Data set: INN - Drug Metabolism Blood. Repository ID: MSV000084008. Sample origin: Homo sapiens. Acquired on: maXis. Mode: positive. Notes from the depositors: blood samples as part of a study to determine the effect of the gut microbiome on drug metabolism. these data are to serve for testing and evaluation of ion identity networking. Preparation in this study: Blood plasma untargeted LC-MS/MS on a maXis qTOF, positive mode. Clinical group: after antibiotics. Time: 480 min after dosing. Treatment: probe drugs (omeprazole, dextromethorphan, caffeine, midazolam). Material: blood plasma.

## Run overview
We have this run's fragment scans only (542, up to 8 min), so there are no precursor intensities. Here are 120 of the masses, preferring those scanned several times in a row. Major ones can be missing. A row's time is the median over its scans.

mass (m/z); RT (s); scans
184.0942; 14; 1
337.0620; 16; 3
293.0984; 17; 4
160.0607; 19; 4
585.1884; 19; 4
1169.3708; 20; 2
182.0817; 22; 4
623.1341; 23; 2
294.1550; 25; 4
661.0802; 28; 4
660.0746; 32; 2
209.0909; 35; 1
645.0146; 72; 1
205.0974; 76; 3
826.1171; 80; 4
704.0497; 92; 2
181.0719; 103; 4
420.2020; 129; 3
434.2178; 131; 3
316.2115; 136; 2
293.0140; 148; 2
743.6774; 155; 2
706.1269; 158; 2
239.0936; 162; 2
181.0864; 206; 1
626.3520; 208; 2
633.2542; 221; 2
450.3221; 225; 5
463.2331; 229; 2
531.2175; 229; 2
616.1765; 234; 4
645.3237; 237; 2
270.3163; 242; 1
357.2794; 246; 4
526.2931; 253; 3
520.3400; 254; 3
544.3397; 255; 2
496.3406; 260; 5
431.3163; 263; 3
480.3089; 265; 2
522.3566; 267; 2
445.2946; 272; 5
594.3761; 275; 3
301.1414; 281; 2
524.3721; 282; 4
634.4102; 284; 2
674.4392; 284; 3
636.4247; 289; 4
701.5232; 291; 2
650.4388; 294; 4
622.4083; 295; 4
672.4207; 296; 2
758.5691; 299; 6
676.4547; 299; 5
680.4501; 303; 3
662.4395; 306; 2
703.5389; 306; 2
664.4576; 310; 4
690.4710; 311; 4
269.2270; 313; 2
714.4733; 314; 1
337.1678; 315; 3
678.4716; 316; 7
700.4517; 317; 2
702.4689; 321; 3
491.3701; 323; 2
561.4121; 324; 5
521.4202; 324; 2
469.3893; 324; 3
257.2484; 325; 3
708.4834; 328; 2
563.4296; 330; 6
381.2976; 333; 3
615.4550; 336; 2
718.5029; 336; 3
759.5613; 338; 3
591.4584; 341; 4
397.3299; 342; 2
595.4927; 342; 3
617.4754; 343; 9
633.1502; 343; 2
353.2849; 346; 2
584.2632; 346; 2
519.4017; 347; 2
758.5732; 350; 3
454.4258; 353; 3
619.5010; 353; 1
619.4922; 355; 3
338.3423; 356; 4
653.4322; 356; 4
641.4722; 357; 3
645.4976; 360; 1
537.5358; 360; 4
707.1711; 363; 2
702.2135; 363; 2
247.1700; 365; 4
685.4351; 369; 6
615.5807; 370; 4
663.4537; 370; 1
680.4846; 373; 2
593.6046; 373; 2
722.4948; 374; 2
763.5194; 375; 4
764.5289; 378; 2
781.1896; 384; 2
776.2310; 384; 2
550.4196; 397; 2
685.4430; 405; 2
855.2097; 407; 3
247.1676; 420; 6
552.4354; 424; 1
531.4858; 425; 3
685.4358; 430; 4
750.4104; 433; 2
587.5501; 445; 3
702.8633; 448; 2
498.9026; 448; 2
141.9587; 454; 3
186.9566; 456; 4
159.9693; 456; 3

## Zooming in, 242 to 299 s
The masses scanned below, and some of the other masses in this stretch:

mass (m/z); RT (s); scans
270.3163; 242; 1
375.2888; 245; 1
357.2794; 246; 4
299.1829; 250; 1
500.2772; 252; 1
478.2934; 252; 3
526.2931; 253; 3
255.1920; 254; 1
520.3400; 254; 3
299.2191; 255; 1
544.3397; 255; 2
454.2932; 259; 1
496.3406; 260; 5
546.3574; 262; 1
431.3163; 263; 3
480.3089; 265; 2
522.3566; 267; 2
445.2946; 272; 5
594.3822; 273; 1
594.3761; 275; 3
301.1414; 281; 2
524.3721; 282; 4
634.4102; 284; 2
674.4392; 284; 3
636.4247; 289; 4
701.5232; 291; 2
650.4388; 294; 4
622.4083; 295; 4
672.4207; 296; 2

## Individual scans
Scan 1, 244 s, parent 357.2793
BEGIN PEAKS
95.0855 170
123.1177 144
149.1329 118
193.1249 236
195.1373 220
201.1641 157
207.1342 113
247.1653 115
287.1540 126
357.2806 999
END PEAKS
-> Composition C24H37O2+; not identified further. A better scan would help confirm this.

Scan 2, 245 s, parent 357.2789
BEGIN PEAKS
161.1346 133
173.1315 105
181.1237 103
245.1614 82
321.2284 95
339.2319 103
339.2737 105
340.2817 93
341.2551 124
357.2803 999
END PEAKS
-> Tentative composition C24H37O2+. A better scan would help confirm this.

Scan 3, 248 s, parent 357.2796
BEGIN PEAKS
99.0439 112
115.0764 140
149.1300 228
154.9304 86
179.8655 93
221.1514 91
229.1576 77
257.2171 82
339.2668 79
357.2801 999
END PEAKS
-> Composition C24H37O2+; not identified further. A better scan would help confirm this.

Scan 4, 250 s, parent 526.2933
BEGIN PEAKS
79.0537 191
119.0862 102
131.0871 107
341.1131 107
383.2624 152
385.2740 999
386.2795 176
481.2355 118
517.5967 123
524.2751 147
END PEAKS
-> LPE 22:6, C27H44NO7P, [M+H]+; lysophosphatidylethanolamine by its class-specific fragments.
Peak assignments:
79.0537 = C6H7+
119.0862 = C9H11+
131.0871 = C10H11+
341.1131 = C16H22O6P+ loss of C11H23NO
383.2624 = C25H35O3+
385.2740 = C25H37O3+ loss of C2H8NO4P
481.2355 = C25H38O7P+ loss of C2H7N

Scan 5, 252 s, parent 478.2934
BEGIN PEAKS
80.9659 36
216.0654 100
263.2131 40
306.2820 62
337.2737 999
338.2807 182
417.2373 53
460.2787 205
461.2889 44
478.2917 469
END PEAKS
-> [M+H]+ of LPE 18:2, C23H44NO7P (rule-based lipid annotation).
Peak assignments:
306.2820 = C20H36NO+ loss of C3H9O6P
337.2737 = C21H37O3+ loss of C2H8NO4P
338.2807 = C17H41NO3P+ loss of C6H4O4
417.2373 = C21H38O6P+ loss of C2H7NO
460.2787 = C23H43NO6P+ loss of H2O
478.2917 = C23H45NO7P+ (precursor)

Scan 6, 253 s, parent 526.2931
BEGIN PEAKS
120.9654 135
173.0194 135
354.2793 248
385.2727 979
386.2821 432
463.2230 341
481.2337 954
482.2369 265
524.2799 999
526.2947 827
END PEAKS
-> lysophosphatidylethanolamine; LPE 22:6; C27H44NO7P; [M+H]+.
Peak assignments:
173.0194 = C3H10O6P+
385.2727 = C25H37O3+ loss of C2H8NO4P
386.2821 = C21H41NO3P+ loss of C6H4O4
463.2230 = C25H36O6P+
481.2337 = C25H38O7P+ loss of C2H7N
526.2947 = C27H45NO7P+ (precursor)

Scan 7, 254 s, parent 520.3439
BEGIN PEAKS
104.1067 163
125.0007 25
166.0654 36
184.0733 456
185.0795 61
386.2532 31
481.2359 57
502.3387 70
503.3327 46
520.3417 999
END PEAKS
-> A weak lead: LPC 18:2, C26H50NO7P, [M+H]+. Confidence 0.58.
Peak assignments:
104.1067 = C5H14NO+
125.0007 = C2H6O4P+
166.0654 = C12H8N+
184.0733 = C5H15NO4P+
520.3417 = C26H51NO7P+ (precursor)

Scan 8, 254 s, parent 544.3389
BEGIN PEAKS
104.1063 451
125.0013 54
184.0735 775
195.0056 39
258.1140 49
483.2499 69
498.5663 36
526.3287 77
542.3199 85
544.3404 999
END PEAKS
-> A weak lead: LPC 20:4, C28H50NO7P, [M+H]+. Confidence 0.70.
Peak assignments:
104.1063 = C5H14NO+
125.0013 = C2H6O4P+
184.0735 = C5H15NO4P+
258.1140 = C15H16NO3+
526.3287 = C28H49NO6P+ loss of H2O
544.3404 = C28H51NO7P+ (precursor)

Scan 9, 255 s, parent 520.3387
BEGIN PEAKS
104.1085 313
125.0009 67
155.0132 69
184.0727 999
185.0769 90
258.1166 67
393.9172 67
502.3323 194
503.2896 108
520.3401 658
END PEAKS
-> Lipid: LPC 18:2 (C26H50NO7P, [M+H]+). The chain is known only by its carbons and double bonds.
Peak assignments:
104.1085 = C5H14NO+
125.0009 = C2H6O4P+
184.0727 = C5H15NO4P+
502.3323 = C26H49NO6P+ loss of H2O
520.3401 = C26H51NO7P+ (precursor)

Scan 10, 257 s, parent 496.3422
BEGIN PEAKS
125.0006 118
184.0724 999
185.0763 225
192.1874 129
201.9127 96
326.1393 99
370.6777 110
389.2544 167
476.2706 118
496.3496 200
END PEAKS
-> Composition C24H51NO7P+; not identified further. Confidence 0.96. Class: Glycerophospholipids.
Peak assignments:
125.0006 = C2H6O4P+
184.0724 = C5H15NO4P+
326.1393 = C12H25NO7P+ loss of C12H26

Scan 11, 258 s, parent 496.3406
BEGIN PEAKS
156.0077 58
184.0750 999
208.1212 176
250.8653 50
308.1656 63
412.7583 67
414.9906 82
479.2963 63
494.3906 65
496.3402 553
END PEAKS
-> Tentative composition C24H51NO7P+. Confidence 0.59. Class: Glycerophospholipids.
Peak assignments:
308.1656 = C13H27NO5P+ loss of C11H24O2
496.3402 = C24H51NO7P+ (precursor)

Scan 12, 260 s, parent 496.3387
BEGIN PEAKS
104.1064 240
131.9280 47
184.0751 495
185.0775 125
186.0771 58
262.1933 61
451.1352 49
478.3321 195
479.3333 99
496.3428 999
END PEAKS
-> lysophosphatidylcholine; LPC 16:0; C24H50NO7P; [M+H]+.
Peak assignments:
104.1064 = C5H14NO+
478.3321 = C24H49NO6P+ loss of H2O
496.3428 = C24H51NO7P+ (precursor)

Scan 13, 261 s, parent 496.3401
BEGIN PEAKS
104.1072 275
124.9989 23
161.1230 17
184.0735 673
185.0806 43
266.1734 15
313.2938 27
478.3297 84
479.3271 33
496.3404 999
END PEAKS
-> [M+H]+ of LPC 16:0, C24H50NO7P (rule-based lipid annotation).
Peak assignments:
104.1072 = C5H14NO+
184.0735 = C5H15NO4P+
185.0806 = C9H13O4+
478.3297 = C24H49NO6P+ loss of H2O
496.3404 = C24H51NO7P+ (precursor)

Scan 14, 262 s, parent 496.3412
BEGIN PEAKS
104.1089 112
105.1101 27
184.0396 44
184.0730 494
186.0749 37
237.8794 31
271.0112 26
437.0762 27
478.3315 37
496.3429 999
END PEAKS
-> Composition C24H51NO7P+; not identified further. Confidence 0.99. Class: Glycerophospholipids.
Peak assignments:
104.1089 = C5H14NO+
184.0730 = C5H15NO4P+
186.0749 = C8H12NO4+
478.3315 = C24H49NO6P+ loss of H2O
496.3429 = C24H51NO7P+ (precursor)

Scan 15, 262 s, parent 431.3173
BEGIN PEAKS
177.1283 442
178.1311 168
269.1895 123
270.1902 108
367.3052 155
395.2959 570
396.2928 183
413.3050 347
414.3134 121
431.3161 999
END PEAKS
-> Composition C27H43O4+; not identified further.

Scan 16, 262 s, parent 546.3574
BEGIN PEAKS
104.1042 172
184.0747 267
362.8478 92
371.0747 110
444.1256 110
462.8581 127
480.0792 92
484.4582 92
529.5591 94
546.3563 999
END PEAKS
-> Composition C28H53NO7P+; not identified further. A better scan would help confirm this.

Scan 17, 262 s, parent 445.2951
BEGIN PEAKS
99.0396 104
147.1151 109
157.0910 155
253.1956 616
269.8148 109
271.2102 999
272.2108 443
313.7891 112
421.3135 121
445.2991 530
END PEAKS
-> Tentative composition C27H41O5+. Some main peaks are unassigned, so the spectrum may be mixed.

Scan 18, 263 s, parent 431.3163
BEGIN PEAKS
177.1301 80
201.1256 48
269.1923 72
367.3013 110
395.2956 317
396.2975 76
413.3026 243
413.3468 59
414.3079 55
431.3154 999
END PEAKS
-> Composition C27H43O4+; not identified further. Confidence 0.99.
Peak assignments:
201.1256 = C14H17O+
269.1923 = C19H25O+ loss of C8H18O3
367.3013 = C26H39O+ loss of CH2O2 + H2O
395.2956 = C27H39O2+ loss of 2 H2O
413.3026 = C27H41O3+ loss of H2O
431.3154 = C27H43O4+ (precursor)

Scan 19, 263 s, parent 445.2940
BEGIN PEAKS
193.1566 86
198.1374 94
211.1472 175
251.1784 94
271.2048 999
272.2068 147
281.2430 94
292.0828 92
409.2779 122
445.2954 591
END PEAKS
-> Tentative composition C27H41O5+. Confidence 0.59. Class: Steroids and steroid derivatives.
Ranked candidates for C27H40O5 [M+H]+:
CC12CCC3C(CC=C4CC(OC(=O)CCCCCCC(=O)O)CCC43C)C1CCC2=O: 38%
none of these: 62%
Peak assignments:
193.1566 = C13H21O+
211.1472 = C16H19+
251.1784 = C19H23+ loss of C8H18O5
271.2048 = C19H27O+ loss of C8H14O4
409.2779 = C27H37O3+ loss of 2 H2O
445.2954 = C27H41O5+ (precursor)

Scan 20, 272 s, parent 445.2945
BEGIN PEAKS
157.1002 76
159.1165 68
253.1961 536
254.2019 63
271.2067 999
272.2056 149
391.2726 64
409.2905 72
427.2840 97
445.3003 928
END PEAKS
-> Ion C27H41O5+, likely [M+H]+ of C27H40O5; structure open. Confidence 0.91. Class: Steroids and steroid derivatives.
Peak assignments:
157.1002 = C12H13+
159.1165 = C12H15+
253.1961 = C19H25+ loss of C8H16O5
271.2067 = C19H27O+ loss of C8H14O4
427.2840 = C27H39O4+ loss of H2O

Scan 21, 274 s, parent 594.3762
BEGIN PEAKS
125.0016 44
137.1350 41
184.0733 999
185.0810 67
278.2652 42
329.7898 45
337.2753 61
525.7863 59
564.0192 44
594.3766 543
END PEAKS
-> A weak lead: PC 21:1;O, C29H56NO9P, [M+H]+. Confidence 0.65.
Peak assignments:
125.0016 = C2H6O4P+
184.0733 = C5H15NO4P+
185.0810 = C9H13O4+
337.2753 = C21H37O3+
594.3766 = C29H57NO9P+ (precursor)

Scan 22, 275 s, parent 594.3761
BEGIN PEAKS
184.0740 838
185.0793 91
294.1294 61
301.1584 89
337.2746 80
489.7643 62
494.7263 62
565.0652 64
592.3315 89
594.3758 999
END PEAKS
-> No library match. Ranked ion formulas (unconfirmed): C29H57NO9P+ 0.14.

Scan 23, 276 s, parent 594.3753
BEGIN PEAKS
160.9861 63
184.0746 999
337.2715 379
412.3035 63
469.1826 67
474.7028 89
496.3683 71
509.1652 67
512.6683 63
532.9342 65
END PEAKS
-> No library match. Ranked ion formulas (unconfirmed): C29H57NO9P+ 0.12.

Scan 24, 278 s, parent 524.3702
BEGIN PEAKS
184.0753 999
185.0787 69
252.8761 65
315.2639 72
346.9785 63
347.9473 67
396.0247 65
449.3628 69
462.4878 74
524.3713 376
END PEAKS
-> Tentative composition C26H55NO7P+. Confidence 0.86. Class: Glycerophospholipids.

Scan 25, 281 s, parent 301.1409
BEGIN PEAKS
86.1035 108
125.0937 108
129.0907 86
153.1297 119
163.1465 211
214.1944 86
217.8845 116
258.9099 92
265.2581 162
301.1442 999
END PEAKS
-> Tentative composition C16H22NaO4+. A better scan would help confirm this.

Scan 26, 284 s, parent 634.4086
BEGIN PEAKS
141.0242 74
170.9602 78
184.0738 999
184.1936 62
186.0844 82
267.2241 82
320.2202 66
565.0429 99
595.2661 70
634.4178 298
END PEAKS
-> Tentative composition C32H61NO9P+. Confidence 0.75.
Peak assignments:
320.2202 = C19H30NO3+

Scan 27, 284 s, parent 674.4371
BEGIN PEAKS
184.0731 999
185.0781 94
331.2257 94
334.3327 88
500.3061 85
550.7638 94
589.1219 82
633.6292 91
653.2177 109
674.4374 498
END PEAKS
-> A weak lead: PS O-29:3, C35H64NO9P, [M+H]+. Confidence 0.51.
Peak assignments:
184.0731 = C5H15NO4P+
331.2257 = C21H31O3+
674.4374 = C35H65NO9P+ (precursor)

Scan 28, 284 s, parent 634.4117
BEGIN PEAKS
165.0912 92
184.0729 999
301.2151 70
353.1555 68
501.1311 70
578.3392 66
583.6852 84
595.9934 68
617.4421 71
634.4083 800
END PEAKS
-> Tentative composition C32H61NO9P+. A better scan would help confirm this. Confidence 0.73.
Peak assignments:
165.0912 = C10H13O2+
184.0729 = C5H15NO4P+
301.2151 = C20H29O2+
578.3392 = C28H53NO9P+ loss of C4H8
634.4083 = C32H61NO9P+ (precursor)

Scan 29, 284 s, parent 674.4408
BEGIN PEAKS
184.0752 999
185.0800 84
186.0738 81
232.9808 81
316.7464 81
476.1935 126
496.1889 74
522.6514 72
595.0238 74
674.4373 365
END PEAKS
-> A weak lead: PS 29:1, C35H66NO10P, [M+H-H2O]+. Confidence 0.59.

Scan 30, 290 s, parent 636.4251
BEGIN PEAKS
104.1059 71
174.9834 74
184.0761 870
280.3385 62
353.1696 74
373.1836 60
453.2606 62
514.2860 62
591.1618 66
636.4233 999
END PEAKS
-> Tentative composition C32H63NO9P+. Confidence 0.59.
Peak assignments:
104.1059 = C5H14NO+
184.0761 = C12H10NO+
353.1696 = C15H30O7P+
453.2606 = C21H42O8P+ loss of C11H21NO
636.4233 = C32H63NO9P+ (precursor)

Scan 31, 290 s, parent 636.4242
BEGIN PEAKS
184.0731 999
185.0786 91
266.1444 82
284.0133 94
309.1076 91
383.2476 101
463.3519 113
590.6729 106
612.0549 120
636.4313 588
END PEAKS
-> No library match. Ranked ion formulas (unconfirmed): C32H63NO9P+ 0.12.

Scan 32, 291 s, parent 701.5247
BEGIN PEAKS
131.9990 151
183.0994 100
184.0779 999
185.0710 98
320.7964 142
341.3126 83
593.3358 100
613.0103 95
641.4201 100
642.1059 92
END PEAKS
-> A weak lead: LPC 30:4, C38H70NO7P, [M+NH4]+. Confidence 0.59.
Peak assignments:
184.0779 = C12H10NO+
341.3126 = C20H41N2O2+

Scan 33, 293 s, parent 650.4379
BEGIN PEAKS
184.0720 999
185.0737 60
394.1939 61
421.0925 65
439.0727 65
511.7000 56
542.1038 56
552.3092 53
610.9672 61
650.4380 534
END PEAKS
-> A weak lead: PC 25:1;O, C33H64NO9P, [M+H]+. Confidence 0.62.
Peak assignments:
184.0720 = C5H15NO4P+
650.4380 = C33H65NO9P+ (precursor)

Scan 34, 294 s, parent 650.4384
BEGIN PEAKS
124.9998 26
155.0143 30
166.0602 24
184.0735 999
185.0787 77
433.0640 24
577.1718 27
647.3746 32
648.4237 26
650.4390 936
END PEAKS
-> A weak lead: PC 25:1;O, C33H64NO9P, [M+H]+. Confidence 0.52.
Peak assignments:
184.0735 = C5H15NO4P+
650.4390 = C33H65NO9P+ (precursor)

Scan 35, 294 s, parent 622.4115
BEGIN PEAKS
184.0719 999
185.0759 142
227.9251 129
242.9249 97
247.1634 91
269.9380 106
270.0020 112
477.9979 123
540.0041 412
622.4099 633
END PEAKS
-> A weak lead: PC 23:1;O, C31H60NO9P, [M+H]+. Confidence 0.54.
Peak assignments:
184.0719 = C5H15NO4P+
622.4099 = C31H61NO9P+ (precursor)

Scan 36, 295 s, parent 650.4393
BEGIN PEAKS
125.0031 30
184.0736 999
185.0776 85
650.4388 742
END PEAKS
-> A weak lead: PC 25:1;O, C33H64NO9P, [M+H]+. Confidence 0.54.

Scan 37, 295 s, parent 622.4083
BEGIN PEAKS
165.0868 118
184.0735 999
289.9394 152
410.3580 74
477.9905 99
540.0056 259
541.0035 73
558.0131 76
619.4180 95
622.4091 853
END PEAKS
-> A weak lead: PC 23:1;O, C31H60NO9P, [M+H]+. Confidence 0.58.

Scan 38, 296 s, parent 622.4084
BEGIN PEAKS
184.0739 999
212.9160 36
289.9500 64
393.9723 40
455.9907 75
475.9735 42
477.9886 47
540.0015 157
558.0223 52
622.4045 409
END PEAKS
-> A weak lead: PC 23:1;O, C31H60NO9P, [M+H]+. Confidence 0.58.

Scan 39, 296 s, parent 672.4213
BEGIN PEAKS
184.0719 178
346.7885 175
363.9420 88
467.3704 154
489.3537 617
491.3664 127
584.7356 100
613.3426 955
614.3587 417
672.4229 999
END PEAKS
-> Comes out with scan 33, and the two masses fit one molecule, C33H64NO9P, as [M+H]+ there and [M+Na]+ here. Probably PC 25:1;O, C33H64NO9P, as [M+Na]+. Confidence 0.83.
Peak assignments:
613.3426 = C30H55NaO9P+ loss of C3H9N
672.4229 = C33H64NNaO9P+ (precursor)

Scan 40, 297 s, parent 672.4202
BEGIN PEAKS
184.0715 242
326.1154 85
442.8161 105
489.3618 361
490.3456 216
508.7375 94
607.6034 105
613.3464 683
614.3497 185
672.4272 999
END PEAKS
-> Comes out with scan 33, and the two masses fit one molecule, C33H64NO9P, as [M+H]+ there and [M+Na]+ here. Probably PC 25:1;O, C33H64NO9P, as [M+Na]+. Confidence 0.83.
Peak assignments:
613.3464 = C30H55NaO9P+ loss of C3H9N
672.4272 = C33H64NNaO9P+ (precursor)

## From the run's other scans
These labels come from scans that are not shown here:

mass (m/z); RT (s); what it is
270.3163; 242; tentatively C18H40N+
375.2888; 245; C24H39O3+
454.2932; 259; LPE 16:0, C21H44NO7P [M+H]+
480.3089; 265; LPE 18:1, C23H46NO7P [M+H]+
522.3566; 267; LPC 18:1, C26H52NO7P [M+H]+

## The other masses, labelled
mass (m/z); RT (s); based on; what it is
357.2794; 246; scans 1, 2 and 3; probably C24H37O2+
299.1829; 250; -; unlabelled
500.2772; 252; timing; probably [M+Na]+ of the molecule that gives 478.2934 (LPE 18:2)
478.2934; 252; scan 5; LPE 18:2, C23H44NO7P [M+H]+
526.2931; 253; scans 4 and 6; LPE 22:6, C27H44NO7P [M+H]+
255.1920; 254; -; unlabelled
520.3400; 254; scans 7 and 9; LPC 18:2, C26H50NO7P [M+H]+
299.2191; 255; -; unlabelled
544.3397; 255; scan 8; tentatively LPC 20:4, C28H50NO7P [M+H]+
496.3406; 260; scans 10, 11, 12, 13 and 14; LPC 16:0, C24H50NO7P [M+H]+
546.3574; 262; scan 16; probably C28H53NO7P+
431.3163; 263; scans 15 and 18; probably C27H43O4+
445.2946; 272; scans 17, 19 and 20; probably C27H40O5 [M+H]+
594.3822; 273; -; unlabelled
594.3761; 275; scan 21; tentatively PC 21:1;O, C29H56NO9P [M+H]+
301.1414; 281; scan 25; tentatively C16H22NaO4+
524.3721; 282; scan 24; tentatively C26H55NO7P+
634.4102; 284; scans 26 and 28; tentatively C32H61NO9P+
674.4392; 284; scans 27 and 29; tentatively PS O-29:3, C35H64NO9P [M+H]+
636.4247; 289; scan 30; tentatively C32H63NO9P+
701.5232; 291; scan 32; tentatively LPC 30:4, C38H70NO7P [M+NH4]+
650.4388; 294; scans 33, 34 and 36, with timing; probably [M+H]+ of the molecule that gives 672.4207 (likely PC 25:1;O)
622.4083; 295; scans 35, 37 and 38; tentatively PC 23:1;O, C31H60NO9P [M+H]+
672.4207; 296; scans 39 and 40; likely PC 25:1;O, C33H64NO9P [M+Na]+

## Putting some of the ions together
- At 252 s, 2 masses probably come from one molecule, LPE 18:2 (C23H44NO7P): 478.2934 [M+H]+ and 500.2772 [M+Na]+.
- At 296 s, 2 masses probably come from one molecule, likely PC 25:1;O (C33H64NO9P): 672.4207 [M+Na]+ and 650.4388 [M+H]+.